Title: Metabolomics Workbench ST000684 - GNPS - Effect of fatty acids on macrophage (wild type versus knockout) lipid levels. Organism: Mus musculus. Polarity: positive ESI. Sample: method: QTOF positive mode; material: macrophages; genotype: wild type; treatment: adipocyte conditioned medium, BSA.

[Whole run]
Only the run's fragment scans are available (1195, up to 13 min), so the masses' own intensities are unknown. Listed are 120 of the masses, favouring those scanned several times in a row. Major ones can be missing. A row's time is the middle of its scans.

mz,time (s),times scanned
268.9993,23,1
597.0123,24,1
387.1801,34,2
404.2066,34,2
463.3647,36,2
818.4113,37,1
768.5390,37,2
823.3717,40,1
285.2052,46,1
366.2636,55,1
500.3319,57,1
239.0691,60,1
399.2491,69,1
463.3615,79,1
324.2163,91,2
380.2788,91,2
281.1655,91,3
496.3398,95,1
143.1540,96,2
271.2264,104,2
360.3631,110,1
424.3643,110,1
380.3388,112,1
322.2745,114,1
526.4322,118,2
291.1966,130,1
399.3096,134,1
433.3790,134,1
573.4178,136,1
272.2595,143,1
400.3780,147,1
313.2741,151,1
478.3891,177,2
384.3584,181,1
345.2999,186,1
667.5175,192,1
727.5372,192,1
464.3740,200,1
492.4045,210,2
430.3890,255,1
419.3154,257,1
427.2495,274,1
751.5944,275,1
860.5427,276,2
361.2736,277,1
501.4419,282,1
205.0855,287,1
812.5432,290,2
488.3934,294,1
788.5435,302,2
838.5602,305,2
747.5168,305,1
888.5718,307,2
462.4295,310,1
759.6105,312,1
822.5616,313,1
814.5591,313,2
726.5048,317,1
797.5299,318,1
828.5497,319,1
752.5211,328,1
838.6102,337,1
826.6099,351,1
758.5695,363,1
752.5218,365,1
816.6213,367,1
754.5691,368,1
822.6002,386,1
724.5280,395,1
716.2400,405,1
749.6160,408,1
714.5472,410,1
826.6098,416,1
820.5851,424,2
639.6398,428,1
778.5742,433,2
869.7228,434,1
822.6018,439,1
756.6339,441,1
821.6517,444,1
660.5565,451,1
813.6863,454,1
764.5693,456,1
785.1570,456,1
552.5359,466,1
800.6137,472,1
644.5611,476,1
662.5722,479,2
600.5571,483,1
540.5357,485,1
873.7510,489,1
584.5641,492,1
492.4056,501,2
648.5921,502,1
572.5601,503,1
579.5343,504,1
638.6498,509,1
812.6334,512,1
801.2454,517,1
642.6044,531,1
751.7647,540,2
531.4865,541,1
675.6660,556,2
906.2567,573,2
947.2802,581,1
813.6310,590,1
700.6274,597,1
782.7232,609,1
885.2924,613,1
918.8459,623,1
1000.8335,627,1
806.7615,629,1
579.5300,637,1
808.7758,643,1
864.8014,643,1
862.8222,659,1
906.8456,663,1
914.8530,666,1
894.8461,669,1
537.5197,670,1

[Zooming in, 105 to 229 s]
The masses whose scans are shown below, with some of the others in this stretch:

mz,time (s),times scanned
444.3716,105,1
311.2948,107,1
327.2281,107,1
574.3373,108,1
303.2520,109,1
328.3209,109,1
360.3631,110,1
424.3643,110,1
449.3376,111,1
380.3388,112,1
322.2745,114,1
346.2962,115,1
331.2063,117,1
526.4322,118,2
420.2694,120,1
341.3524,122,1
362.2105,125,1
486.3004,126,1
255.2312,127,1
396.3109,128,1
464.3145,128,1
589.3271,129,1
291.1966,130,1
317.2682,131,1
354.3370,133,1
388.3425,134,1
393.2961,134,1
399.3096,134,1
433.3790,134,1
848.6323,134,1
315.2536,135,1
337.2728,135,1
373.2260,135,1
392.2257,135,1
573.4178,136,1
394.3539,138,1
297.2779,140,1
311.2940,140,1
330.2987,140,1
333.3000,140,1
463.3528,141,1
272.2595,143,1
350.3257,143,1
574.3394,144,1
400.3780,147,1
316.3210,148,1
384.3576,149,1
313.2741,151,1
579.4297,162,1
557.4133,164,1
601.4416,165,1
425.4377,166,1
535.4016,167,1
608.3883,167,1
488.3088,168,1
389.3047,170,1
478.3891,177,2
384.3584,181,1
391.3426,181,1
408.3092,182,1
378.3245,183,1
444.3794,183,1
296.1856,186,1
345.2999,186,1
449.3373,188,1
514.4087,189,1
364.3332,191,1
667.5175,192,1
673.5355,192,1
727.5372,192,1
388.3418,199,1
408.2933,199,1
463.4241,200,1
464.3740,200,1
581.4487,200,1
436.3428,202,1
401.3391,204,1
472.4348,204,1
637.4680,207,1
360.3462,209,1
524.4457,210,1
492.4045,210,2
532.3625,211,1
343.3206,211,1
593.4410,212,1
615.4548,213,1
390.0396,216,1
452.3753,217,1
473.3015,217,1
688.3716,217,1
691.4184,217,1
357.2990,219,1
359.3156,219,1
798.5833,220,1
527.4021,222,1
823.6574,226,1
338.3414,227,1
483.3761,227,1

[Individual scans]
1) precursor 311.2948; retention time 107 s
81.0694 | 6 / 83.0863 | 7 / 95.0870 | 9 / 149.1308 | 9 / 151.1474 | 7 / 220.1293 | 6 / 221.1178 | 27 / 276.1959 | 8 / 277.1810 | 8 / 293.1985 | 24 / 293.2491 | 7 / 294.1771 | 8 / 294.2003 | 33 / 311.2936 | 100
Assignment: Best ion formula, uncertain: C20H39O2+.

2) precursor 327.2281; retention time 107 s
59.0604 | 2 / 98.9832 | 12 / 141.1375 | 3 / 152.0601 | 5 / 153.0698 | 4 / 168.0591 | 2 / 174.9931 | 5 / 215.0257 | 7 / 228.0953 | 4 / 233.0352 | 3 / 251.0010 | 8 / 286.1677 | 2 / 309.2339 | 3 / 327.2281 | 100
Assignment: Best ion formula, uncertain: C20H32NaO2+. This ion alone may not settle the call.

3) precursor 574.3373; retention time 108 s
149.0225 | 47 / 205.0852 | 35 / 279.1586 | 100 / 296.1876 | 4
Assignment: Likely Dibutyl phthalate, CCCCOC(=O)c1ccccc1C(=O)OCCCC or a close isomer (C16H22O4, [2M+NH4]+). This ion alone may not settle the call.
Annotated peaks:
  149.0225 C8H5O3+
  205.0852 C12H13O3+
  279.1586 C16H23O4+

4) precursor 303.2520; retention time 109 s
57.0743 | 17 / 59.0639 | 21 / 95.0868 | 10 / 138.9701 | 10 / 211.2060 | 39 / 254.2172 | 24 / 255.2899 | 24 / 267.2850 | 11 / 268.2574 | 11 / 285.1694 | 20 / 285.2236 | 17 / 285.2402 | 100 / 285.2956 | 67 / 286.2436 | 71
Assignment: Ion formula C17H35O4+; adduct and structure open. A better scan would help confirm this.

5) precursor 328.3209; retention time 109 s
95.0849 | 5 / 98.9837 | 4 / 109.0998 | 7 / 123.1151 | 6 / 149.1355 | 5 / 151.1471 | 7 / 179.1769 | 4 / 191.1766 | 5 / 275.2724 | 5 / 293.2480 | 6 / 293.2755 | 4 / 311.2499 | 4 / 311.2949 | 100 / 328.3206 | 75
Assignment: Best ion formula, uncertain: C20H42NO2+. This ion alone may not settle the call.
Annotated peaks:
  95.0849 C7H11+
  151.1471 C11H19+
  275.2724 C20H35+ loss of 2 H2O + NH3
  311.2949 C20H39O2+ loss of NH3
  328.3206 C20H42NO2+ (precursor)

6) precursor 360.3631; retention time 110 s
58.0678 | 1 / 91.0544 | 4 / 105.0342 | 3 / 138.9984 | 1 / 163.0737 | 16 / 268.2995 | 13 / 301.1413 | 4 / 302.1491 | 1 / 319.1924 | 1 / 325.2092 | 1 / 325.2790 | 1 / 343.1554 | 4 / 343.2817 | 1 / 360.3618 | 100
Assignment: Ion formula C25H46N+; adduct and structure open.

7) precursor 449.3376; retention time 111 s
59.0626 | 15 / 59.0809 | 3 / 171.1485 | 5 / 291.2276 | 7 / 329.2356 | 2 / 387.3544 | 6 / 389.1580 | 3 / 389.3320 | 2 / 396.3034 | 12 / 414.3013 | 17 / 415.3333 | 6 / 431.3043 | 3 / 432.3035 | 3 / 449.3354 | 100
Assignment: Best ion formula, uncertain: C26H45N2O4+.

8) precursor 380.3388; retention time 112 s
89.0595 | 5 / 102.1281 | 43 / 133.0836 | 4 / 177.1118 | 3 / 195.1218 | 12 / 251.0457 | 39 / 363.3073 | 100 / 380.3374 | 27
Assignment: Ion formula C20H46NO5+; adduct and structure open. A better scan would help confirm this.

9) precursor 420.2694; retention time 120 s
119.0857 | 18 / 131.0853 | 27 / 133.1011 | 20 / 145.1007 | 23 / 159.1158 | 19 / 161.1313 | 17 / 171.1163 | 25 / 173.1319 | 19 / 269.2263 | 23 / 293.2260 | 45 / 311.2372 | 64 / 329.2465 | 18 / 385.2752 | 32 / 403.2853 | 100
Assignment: Low-mass fragments fit 173.1319 C13H17+, 171.1163 C13H15+, 159.1158 C12H15+, 145.1007 C11H13+, 133.1011 C10H13+, 131.0853 C10H11+, 119.0857 C9H11+.

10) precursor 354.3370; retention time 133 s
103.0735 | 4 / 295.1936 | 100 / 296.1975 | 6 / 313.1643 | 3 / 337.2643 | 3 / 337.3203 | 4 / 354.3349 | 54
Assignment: Best ion formula, uncertain: C22H44NO2+. A better scan would help confirm this. Some main peaks are unassigned, so the spectrum may be mixed.

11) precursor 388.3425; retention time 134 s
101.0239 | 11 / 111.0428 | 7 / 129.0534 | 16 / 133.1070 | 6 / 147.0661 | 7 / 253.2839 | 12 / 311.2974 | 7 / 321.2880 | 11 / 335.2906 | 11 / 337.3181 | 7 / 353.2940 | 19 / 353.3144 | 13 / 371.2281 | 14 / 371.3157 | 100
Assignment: Tentatively Di(2-ethylhexyl) adipate, CCCCC(CC)COC(=O)CCCCC(=O)OCC(CC)CCCC (C22H42O4, [M+NH4]+). A better scan would help confirm this.
Chance of each structure for C22H42O4 [M+NH4]+:
  Di(2-ethylhexyl) adipate, CCCCC(CC)COC(=O)CCCCC(=O)OCC(CC)CCCC, p=0.62
  Dioctyl adipate, CCCCCCCCOC(=O)CCCCC(=O)OCCCCCCCC, p=0.05
  none of these, p=0.33
Annotated peaks:
  101.0239 C4H5O3+
  371.3157 C22H43O4+ loss of NH3

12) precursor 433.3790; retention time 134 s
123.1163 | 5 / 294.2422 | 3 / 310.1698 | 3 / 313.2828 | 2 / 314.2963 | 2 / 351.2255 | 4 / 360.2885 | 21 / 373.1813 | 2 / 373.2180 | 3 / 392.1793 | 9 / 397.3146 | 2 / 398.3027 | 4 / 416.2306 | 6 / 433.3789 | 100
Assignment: Best ion formula, uncertain: C27H49N2O2+.

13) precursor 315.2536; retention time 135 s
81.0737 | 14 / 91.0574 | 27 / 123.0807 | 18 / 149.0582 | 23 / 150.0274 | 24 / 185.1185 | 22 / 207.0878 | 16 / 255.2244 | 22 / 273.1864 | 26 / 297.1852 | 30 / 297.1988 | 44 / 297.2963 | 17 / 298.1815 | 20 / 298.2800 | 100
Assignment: No annotation.

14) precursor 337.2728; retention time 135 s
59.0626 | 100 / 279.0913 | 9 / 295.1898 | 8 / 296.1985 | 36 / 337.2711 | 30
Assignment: Best ion formula, uncertain: C21H37O3+. Some main peaks are unassigned, so the spectrum may be mixed.

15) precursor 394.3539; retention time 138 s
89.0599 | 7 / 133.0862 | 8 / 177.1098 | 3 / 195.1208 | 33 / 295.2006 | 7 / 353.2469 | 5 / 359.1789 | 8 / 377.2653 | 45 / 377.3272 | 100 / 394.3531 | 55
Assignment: Best ion formula, uncertain: C21H48NO5+. Class: Organooxygen compounds.
Chance of each structure for C21H44O5 [M+NH4]+:
  2-[2-[2-(2-tridecoxyethoxy)ethoxy]ethoxy]ethanol, CCCCCCCCCCCCCOCCOCCOCCOCCO, p=0.46
  none of these, p=0.54
Annotated peaks:
  377.3272 C21H45O5+ loss of NH3
  394.3531 C21H48NO5+ (precursor)

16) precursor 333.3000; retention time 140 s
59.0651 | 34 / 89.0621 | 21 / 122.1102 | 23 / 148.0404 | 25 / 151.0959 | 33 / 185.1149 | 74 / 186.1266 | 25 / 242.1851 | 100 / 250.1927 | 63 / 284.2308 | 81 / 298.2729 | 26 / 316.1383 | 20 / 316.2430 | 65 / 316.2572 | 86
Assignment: Best ion formula, uncertain: C19H41O4+. The call may need more than this one scan.

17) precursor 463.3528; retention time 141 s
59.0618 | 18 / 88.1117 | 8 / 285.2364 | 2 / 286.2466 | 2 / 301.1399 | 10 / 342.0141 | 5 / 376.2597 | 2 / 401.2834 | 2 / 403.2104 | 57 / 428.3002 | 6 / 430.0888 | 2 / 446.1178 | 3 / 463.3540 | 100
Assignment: Ion formula C27H47N2O4+; adduct and structure open. This ion alone may not settle the call.

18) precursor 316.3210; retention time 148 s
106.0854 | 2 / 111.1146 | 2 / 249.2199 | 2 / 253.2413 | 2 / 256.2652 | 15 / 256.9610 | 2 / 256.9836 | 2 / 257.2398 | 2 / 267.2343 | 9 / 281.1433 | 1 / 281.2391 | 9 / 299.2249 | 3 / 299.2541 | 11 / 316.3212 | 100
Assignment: Best ion formula, uncertain: C19H42NO2+.

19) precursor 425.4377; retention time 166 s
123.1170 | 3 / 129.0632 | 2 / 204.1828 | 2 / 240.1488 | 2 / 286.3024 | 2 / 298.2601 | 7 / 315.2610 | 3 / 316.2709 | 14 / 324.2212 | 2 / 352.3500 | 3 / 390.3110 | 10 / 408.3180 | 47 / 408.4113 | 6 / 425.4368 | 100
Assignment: Neutral losses: NH3 to 408.4113. Low-mass fragments fit 123.1170 C9H15+.

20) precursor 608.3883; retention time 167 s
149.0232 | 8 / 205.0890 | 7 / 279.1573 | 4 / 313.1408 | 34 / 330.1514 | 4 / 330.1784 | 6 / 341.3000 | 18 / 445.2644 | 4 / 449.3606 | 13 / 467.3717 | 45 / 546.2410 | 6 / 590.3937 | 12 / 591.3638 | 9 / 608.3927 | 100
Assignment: Ion C30H59NO9P+, likely [M+H]+ of C30H58NO9P; structure open. Class: Glycerophospholipids. A better scan would help confirm this.
Annotated peaks:
  149.0232 C8H5O3+
  205.0890 C15H11N+•
  279.1573 C16H23O4+
  313.1408 C12H26O7P+
  449.3606 C28H49O4+
  467.3717 C28H51O5+
  591.3638 C30H56O9P+ loss of NH3
  608.3927 C30H59NO9P+ (precursor)

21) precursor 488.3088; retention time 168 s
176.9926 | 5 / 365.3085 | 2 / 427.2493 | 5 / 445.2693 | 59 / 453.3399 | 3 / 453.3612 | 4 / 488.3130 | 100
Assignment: Best ion formula, uncertain: C23H48NNaO6P+. The call may need more than this one scan.
Annotated peaks:
  176.9926 C3H7NaO5P+
  445.2693 C21H43NaO6P+ loss of C2H5N
  488.3130 C23H48NNaO6P+ (precursor)

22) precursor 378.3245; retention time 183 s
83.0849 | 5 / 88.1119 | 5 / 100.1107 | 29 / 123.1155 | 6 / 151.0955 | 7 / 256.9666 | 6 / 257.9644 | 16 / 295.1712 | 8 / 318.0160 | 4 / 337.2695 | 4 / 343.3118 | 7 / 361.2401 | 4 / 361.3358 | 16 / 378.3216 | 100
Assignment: Low-mass fragments fit 88.1119 C5H14N+, 83.0849 C6H11+.

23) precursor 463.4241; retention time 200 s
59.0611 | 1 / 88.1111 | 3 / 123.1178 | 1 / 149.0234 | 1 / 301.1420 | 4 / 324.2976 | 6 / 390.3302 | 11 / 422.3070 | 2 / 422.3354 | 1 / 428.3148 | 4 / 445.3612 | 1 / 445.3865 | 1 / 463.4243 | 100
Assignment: Low-mass fragments fit 88.1111 C5H14N+, 59.0611 C2H7N2+.

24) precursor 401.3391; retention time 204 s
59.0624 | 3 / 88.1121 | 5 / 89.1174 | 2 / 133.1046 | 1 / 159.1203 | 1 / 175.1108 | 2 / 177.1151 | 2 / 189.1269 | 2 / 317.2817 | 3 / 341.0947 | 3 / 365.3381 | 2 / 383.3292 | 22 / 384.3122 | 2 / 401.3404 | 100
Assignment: Ion C27H45O2+, likely [M+H]+ of C27H44O2; structure open. A better scan would help confirm this.
Chance of each structure for C27H44O2 [M+H]+:
  alfacalcidol, C=C1C(=CC=C2CCCC3(C)C2CCC3C(C)CCCC(C)C)CC(O)CC1O, p=0.29
  cholesta-5,7-dien-3beta,25-diol, CC(CCCC(C)(C)O)C1CCC2C3=CC=C4CC(O)CCC4(C)C3CCC21C, p=0.06
  cholesta-5,7-dien-3beta,4beta-diol, CC(C)CCCC(C)C1CCC2C3=CC=C4C(O)C(O)CCC4(C)C3CCC21C, p=0.06
  none of these, p=0.59
Annotated peaks:
  175.1108 C12H15O+
  189.1269 C13H17O+
  317.2817 C22H37O+ loss of C5H8O
  383.3292 C27H43O+ loss of H2O
  401.3404 C27H45O2+ (precursor)

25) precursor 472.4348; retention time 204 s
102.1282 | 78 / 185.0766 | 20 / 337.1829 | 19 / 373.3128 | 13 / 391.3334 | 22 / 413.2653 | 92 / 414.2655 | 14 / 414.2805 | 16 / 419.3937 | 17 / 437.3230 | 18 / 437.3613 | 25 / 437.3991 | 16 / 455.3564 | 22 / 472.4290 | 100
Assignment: Low-mass fragments fit 102.1282 C6H16N+.

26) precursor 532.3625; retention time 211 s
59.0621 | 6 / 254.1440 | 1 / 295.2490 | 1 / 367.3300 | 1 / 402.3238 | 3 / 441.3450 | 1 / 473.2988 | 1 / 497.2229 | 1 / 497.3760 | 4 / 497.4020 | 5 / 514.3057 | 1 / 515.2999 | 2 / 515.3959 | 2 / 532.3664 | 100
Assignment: Unknown.

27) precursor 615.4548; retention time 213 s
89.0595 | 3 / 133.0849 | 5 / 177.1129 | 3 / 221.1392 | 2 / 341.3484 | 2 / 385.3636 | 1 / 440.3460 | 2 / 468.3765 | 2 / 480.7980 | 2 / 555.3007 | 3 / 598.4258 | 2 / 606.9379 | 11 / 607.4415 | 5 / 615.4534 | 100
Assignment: Neutral losses: NH3 to 598.4258. Low-mass fragments fit 89.0595 C4H9O2+.

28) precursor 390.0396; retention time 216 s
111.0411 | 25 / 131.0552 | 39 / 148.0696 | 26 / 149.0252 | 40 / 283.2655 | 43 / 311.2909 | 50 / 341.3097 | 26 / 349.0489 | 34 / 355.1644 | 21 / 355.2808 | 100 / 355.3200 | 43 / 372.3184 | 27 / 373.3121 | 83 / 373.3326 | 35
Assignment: Not annotated.

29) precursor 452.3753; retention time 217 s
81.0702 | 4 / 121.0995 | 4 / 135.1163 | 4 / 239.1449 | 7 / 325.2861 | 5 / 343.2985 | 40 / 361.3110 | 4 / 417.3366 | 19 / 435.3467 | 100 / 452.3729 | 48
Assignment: [M+NH4]+ of MG 24:4, C27H46O4.
Annotated peaks:
  135.1163 C10H15+
  343.2985 C24H39O+
  361.3110 C24H41O2+ loss of C3H9NO2
  417.3366 C27H45O3+ loss of H2O + NH3
  435.3467 C27H47O4+ loss of NH3
  452.3729 C27H50NO4+ (precursor)

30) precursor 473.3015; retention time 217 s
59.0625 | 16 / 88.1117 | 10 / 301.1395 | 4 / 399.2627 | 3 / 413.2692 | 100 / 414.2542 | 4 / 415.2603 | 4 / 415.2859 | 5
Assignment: Comes out with scan 29, and the two masses fit one molecule, C27H46O4, as [M+NH4]+ there and [M+K]+ here. That would make the ion C27H46KO4+.

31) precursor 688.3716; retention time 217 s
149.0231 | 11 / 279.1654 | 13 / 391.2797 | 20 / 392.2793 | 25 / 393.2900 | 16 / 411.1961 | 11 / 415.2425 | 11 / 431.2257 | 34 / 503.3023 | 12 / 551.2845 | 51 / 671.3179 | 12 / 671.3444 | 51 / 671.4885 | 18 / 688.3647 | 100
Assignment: Neutral losses: NH3 to 671.3444. Tentative formulas, best first: C32H59NNaO11S+ 0.11.

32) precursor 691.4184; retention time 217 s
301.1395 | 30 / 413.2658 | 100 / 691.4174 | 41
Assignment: Best ion formula, uncertain: C40H60NaO8+.
Annotated peaks:
  301.1395 C16H22NaO4+
  691.4174 C40H60NaO8+ (precursor)

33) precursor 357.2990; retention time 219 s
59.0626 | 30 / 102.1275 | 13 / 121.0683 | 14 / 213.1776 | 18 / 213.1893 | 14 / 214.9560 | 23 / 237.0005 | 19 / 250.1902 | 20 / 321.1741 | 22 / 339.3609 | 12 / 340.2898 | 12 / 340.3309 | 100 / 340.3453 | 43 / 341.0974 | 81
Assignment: Low-mass fragments fit 102.1275 C6H16N+.

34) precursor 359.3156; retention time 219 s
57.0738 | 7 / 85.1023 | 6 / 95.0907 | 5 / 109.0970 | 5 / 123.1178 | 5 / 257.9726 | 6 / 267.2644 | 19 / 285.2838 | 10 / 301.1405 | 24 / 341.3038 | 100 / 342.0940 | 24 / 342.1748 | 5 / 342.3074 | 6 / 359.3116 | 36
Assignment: Likely the lipid MG 18:0 (C21H42O4, [M+H]+). A better scan would help confirm this.
Annotated peaks:
  341.3038 C21H41O3+ loss of H2O
  359.3116 C21H43O4+ (precursor)

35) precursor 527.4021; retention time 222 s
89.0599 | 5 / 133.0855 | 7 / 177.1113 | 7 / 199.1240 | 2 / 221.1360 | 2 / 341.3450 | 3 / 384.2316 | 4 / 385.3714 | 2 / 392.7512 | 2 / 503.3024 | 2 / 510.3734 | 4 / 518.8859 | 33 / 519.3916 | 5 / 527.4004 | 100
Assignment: Neutral losses: NH3 to 510.3734. Low-mass fragments fit 89.0599 C4H9O2+.

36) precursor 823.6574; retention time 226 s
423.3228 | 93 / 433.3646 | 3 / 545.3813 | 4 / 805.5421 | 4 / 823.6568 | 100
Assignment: Best ion formula, uncertain: C54H88NaO4+. Class: Steroids and steroid derivatives.

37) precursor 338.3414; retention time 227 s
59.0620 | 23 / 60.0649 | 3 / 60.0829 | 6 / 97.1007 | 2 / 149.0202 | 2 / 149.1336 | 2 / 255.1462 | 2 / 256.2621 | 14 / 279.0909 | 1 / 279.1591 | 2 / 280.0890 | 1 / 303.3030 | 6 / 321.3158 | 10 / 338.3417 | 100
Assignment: Ion formula C22H44NO+; adduct and structure open.

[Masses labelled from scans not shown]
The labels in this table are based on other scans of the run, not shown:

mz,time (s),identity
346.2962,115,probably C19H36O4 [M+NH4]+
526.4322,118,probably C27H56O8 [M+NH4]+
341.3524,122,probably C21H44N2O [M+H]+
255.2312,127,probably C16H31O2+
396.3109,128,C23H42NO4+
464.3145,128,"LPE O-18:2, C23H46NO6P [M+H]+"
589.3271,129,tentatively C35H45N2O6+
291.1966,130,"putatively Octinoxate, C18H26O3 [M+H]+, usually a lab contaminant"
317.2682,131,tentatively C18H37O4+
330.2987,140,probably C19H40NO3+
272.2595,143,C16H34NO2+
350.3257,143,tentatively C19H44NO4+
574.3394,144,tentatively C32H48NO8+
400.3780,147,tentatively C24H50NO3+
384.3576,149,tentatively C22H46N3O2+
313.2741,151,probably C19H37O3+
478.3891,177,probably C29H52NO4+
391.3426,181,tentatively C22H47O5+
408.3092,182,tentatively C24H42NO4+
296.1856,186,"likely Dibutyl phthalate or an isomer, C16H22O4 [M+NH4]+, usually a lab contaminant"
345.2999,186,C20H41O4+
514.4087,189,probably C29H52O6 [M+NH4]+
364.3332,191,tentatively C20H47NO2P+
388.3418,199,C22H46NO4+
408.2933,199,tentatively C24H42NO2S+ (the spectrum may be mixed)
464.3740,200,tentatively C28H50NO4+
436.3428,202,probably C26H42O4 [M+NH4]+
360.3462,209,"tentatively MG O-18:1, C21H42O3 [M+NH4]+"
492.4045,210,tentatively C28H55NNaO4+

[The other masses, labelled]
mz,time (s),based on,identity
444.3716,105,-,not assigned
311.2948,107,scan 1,tentatively C20H39O2+
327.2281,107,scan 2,tentatively C20H32NaO2+
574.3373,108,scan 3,"likely Dibutyl phthalate or an isomer, C16H22O4 [2M+NH4]+, usually a lab contaminant"
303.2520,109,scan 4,probably C17H35O4+
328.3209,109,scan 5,tentatively C20H42NO2+
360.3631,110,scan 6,probably C25H46N+
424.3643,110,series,"likely a PEG-type polymer or detergent, in a series 44.026 Da apart in neutral mass"
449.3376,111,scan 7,tentatively C26H45N2O4+
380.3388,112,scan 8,"probably C20H46NO5+, in a PEG-type series, so probably a contaminant"
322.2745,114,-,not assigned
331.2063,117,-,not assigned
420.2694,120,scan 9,not assigned
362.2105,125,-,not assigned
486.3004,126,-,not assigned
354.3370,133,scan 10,tentatively C22H44NO2+ (the spectrum may be mixed)
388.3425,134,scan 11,"tentatively Di(2-ethylhexyl) adipate, C22H42O4 [M+NH4]+, usually a lab contaminant"
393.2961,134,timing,"probably [M+Na]+ of the molecule that gives 388.3425 (tentatively Di(2-ethylhexyl) adipate), usually a lab contaminant"
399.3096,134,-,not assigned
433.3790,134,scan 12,tentatively C27H49N2O2+
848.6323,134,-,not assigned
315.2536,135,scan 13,not assigned
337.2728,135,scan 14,tentatively C21H37O3+ (the spectrum may be mixed)
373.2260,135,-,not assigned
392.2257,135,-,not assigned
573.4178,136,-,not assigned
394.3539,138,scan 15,tentatively C21H48NO5+
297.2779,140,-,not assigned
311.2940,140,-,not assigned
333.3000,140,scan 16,tentatively C19H41O4+
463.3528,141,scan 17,probably C27H47N2O4+
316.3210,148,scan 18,tentatively C19H42NO2+
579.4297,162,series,"likely a PEG-type polymer or detergent, in a series 44.026 Da apart in neutral mass"
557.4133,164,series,"likely a PEG-type polymer or detergent, in a series 44.026 Da apart in neutral mass"
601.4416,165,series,"likely a PEG-type polymer or detergent, in a series 44.026 Da apart in neutral mass"
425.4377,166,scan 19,not assigned
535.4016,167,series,"likely a PEG-type polymer or detergent, in a series 44.026 Da apart in neutral mass"
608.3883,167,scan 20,probably C30H58NO9P [M+H]+
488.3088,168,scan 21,tentatively C23H48NNaO6P+
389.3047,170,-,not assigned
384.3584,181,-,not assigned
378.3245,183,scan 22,not assigned
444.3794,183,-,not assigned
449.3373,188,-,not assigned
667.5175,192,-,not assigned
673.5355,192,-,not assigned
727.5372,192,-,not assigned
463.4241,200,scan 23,not assigned
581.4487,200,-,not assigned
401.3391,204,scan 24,probably C27H44O2 [M+H]+
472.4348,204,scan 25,not assigned
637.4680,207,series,"likely a PEG-type polymer or detergent, in a series 44.026 Da apart in neutral mass"
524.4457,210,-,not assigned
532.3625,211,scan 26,not assigned
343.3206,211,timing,probably [M+H]+ of the molecule that gives 360.3462 (tentatively MG O-18:1)
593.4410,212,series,"likely a PEG-type polymer or detergent, in a series 44.026 Da apart in neutral mass"
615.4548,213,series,"likely a PEG-type polymer or detergent, in a series 44.026 Da apart in neutral mass"
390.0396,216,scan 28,not assigned
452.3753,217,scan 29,"MG 24:4, C27H46O4 [M+NH4]+"
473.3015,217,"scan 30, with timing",probably [M+K]+ of the molecule that gives 452.3753 (MG 24:4)
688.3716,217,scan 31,not assigned
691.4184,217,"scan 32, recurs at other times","tentatively C40H60NaO8+ (perhaps background, or a peak's tail)"
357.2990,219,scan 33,not assigned
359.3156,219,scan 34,"likely MG 18:0, C21H42O4 [M+H]+"
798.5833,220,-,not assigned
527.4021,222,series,"likely a PEG-type polymer or detergent, in a series 44.026 Da apart in neutral mass"
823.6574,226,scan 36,tentatively C54H88NaO4+
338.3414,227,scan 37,probably C22H44NO+
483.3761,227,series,"likely a PEG-type polymer or detergent, in a series 44.026 Da apart in neutral mass"

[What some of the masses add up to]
- At 134 s, 2 masses probably come from one molecule, tentatively Di(2-ethylhexyl) adipate (C22H42O4), usually a lab contaminant: 388.3425 [M+NH4]+ and 393.2961 [M+Na]+.
- At 209 s, 2 masses probably come from one molecule, tentatively MG O-18:1 (C21H42O3): 360.3462 [M+NH4]+ and 343.3206 [M+H]+.
- At 217 s, 2 masses probably come from one molecule, MG 24:4 (C27H46O4): 452.3753 [M+NH4]+ and 473.3015 [M+K]+.